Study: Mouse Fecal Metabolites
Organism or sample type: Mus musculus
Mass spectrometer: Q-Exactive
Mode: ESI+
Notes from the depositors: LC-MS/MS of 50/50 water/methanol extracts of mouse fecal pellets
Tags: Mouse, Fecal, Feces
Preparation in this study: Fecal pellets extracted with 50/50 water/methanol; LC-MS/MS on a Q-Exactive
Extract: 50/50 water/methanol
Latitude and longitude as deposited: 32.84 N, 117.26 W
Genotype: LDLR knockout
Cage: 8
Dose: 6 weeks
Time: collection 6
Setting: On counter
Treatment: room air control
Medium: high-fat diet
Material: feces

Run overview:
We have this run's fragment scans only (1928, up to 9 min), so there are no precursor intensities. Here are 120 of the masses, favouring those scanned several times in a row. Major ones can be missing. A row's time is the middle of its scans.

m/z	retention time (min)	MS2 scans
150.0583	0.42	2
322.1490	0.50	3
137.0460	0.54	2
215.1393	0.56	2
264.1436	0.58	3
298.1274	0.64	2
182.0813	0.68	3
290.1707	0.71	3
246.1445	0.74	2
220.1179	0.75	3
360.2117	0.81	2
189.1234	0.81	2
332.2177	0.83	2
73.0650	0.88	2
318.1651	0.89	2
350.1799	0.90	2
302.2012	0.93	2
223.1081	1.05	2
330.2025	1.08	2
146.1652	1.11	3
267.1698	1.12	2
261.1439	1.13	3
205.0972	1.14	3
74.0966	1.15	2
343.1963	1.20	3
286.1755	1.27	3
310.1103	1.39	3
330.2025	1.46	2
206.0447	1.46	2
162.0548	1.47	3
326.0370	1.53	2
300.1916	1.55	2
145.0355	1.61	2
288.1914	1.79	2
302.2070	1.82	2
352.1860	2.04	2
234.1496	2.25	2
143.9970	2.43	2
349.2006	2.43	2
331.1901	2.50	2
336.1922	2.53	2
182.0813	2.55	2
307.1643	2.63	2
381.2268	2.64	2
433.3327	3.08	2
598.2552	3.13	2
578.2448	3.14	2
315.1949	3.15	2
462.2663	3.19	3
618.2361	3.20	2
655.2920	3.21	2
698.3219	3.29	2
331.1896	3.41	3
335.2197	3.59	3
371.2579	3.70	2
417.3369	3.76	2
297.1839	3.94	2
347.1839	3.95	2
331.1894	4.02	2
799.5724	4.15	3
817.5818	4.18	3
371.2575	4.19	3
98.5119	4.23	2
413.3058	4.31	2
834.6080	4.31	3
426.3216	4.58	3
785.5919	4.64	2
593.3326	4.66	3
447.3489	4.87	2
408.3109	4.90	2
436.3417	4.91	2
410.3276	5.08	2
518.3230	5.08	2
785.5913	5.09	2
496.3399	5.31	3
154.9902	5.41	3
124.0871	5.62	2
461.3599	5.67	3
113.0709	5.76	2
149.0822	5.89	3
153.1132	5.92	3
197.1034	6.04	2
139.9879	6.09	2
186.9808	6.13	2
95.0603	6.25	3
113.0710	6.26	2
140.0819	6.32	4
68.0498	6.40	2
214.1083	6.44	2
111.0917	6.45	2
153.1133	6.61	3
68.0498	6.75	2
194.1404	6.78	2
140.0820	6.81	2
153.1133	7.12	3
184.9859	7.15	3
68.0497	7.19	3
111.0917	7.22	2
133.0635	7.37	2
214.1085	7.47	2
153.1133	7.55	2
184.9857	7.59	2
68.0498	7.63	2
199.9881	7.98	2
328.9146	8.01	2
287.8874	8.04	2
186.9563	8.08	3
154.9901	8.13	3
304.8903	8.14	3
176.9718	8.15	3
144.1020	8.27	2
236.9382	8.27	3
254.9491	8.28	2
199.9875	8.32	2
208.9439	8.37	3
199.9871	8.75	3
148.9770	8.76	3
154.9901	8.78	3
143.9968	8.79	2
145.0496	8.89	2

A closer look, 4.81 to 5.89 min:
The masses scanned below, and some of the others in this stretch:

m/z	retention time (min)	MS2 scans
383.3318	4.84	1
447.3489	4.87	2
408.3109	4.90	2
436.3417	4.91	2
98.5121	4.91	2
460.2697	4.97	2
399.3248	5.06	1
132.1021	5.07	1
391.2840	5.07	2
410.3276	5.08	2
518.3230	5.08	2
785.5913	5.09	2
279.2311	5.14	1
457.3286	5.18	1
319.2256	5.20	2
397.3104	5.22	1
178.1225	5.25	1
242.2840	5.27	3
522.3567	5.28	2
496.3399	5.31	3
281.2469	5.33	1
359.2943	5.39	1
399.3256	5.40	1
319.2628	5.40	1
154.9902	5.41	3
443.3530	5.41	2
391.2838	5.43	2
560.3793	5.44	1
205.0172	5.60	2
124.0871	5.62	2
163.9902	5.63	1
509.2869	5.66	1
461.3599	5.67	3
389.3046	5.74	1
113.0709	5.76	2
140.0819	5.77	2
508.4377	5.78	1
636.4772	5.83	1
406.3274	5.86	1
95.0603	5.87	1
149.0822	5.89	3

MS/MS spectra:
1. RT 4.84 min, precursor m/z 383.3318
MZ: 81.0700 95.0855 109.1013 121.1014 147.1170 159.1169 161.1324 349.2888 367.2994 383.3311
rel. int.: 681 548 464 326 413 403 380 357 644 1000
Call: Ion formula probably C27H43O+.

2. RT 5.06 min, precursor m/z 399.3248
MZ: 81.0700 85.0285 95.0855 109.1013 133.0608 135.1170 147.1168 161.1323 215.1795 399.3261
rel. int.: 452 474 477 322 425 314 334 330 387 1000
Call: Composition C27H43O2+; not identified further.
Structure candidates, most likely first: 0.10 3-hydroxy-5-cholestenoic acid, CC(CCCC(C)C1CCC2C3CC=C4CC(O)CCC4(C)C3CCC12C)C(=O)O as [M+H-H2O]+; 0.03 3beta,7beta-Dihydroxy-5beta-cholestan-26-oic acid, CC(CCCC(C)C1CCC2C3C(O)CC4CC(O)CCC4(C)C3CCC12C)C(=O)O as [M+H-2H2O]+; 0.87 not listed

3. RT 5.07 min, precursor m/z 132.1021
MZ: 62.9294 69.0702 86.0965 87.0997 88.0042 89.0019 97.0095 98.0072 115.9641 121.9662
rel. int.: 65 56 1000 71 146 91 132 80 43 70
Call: C6H14NO2+; most likely C6H13NO2 as [M+H]+. No structure assigned.
Structure candidates for C6H13NO2 [M+H]+, most likely first: 0.13 Leucine, CC(C)CC(N)C(=O)O; 0.06 Isoleucine, CCC(C)C(N)C(=O)O; 0.04 Norleucine, CCCCC(N)C(=O)O; 0.77 not listed

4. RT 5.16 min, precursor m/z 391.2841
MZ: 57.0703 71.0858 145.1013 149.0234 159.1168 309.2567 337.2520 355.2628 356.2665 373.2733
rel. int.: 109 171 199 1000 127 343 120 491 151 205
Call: Composition C24H39O4+; not identified further. May be an in-source fragment.

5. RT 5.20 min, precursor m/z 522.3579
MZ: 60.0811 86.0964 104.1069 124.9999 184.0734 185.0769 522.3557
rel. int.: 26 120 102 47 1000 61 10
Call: Peaks explained: 184.0734 C5H15NO4P+, 124.9999 C2H6O4P+, 104.1069 C5H14NO+, 86.0964 C5H12N+. Lipid: LPC 18:1 (C26H52NO7P, [M+H]+).

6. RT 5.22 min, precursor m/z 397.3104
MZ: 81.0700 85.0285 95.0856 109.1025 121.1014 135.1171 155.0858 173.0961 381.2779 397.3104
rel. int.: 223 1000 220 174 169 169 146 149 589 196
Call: Ion formula probably C27H41O2+. May be an in-source fragment.

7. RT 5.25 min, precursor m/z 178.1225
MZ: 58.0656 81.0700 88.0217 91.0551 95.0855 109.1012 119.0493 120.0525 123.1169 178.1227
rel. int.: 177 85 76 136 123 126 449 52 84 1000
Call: Composition C11H16NO+; not identified further.
Structure candidates for C11H16NO [M]+, most likely first: 0.26 (3-formylphenyl)methyl-trimethylazanium, C[N+](C)(C)Cc1cccc(C=O)c1; 0.26 (2-formylphenyl)methyl-trimethylazanium, C[N+](C)(C)Cc1ccccc1C=O; 0.16 trimethyl(phenacyl)azanium, C[N+](C)(C)CC(=O)c1ccccc1; 0.04 (4-formylphenyl)methyl-trimethylazanium, C[N+](C)(C)Cc1ccc(C=O)cc1; 0.28 not listed

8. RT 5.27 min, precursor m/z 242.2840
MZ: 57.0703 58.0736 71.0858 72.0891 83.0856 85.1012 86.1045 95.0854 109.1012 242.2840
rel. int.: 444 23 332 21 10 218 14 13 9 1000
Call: Assigned ions: 85.1012 C6H13+, 71.0858 C5H11+, 57.0703 C4H9+. Composition C16H36N+; not identified further. Likely class: Organonitrogen compounds.

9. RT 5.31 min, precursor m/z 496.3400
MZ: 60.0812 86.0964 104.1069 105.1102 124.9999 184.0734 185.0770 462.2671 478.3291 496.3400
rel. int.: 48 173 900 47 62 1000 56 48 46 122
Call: lysophosphatidylcholine; LPC 16:0; C24H50NO7P; [M+H]+.

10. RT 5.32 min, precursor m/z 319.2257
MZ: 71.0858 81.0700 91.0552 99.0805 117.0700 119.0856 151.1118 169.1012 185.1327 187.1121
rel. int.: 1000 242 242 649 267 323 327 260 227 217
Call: Composition C20H31O3+; not identified further.

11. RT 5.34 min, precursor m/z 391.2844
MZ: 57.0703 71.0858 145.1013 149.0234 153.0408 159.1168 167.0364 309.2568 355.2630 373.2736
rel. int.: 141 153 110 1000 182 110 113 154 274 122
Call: Composition C24H39O4+; not identified further. Likely class: Steroids and steroid derivatives.

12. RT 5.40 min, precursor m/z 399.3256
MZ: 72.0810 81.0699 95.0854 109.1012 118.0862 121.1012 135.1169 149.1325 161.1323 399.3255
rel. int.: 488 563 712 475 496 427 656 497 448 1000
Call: Assigned product ions: 135.1169 C10H15+, 95.0854 C7H11+. Composition C27H43O2+; not identified further. Likely class: Steroids and steroid derivatives.

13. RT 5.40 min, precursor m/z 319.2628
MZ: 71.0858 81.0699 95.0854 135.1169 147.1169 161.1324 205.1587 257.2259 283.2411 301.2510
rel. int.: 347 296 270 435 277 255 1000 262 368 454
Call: C21H35O2+; most likely C21H34O2 as [M+H]+. No structure assigned.
Structure candidates for C21H34O2 [M+H]+, most likely first: 0.23 3alpha-hydroxy-5alpha-pregnan-20-one, CC(=O)C1CCC2C3CCC4CC(O)CCC4(C)C3CCC12C; 0.05 CC12CCC3C(CCC4CC(O)CCC43C)C1CCC2C=CO (in silico); 0.72 not listed

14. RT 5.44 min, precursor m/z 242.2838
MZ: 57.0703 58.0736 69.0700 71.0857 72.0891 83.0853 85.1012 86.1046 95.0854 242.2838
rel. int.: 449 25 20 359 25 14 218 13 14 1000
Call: Assigned product ions: 85.1012 C6H13+, 71.0857 C5H11+, 69.0700 C5H9+, 57.0703 C4H9+. Composition C16H36N+; not identified further. Likely class: Organonitrogen compounds.

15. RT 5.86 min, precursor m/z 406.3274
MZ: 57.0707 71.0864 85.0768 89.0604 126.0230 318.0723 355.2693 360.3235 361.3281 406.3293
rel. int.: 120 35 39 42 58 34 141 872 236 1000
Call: C23H45NNaO3+; most likely C23H45NO3 as [M+Na]+. No structure assigned. This ion alone may not settle the call.

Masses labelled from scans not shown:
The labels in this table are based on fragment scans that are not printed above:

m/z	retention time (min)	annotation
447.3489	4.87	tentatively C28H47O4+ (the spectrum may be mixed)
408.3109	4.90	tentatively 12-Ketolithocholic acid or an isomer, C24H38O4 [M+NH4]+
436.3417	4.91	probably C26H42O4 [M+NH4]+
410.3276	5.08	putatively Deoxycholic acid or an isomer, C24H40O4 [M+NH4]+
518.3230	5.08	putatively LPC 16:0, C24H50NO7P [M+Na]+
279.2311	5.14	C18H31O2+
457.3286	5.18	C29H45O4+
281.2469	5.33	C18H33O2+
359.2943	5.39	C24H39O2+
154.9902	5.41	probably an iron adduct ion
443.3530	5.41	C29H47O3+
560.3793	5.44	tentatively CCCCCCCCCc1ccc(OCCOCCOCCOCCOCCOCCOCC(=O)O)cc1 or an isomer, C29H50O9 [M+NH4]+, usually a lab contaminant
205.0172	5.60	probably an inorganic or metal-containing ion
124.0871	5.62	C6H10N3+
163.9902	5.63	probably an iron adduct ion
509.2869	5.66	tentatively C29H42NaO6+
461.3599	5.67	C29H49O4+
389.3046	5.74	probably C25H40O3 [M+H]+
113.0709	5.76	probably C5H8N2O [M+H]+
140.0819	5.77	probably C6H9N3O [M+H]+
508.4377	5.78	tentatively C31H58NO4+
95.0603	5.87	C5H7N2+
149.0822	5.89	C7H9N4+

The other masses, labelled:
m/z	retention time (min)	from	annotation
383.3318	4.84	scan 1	tentatively C27H43O+
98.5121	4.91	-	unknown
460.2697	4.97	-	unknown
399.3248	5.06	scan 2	C27H43O2+
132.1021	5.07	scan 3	probably C6H13NO2 [M+H]+
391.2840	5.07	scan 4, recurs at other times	C24H39O4+ (perhaps background, or a peak's tail)
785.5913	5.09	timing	probably [2M+H]+ of the molecule that gives 410.3276 (putatively Deoxycholic acid or an isomer)
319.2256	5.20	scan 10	C20H31O3+
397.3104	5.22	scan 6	tentatively C27H41O2+
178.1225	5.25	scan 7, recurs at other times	C11H16NO+ (perhaps background, or a peak's tail)
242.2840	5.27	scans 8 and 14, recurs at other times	C16H36N+ (perhaps background, or a peak's tail)
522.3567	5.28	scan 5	LPC 18:1, C26H52NO7P [M+H]+
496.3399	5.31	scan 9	LPC 16:0, C24H50NO7P [M+H]+
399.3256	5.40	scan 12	C27H43O2+
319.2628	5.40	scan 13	probably C21H34O2 [M+H]+
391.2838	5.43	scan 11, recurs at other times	C24H39O4+ (perhaps background, or a peak's tail)
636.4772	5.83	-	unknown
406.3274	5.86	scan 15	probably C23H45NO3 [M+Na]+

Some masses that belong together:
- At 5.08 min, 2 masses probably come from one molecule, putatively Deoxycholic acid or an isomer (C24H40O4): 410.3276 [M+NH4]+ and 785.5913 [2M+H]+.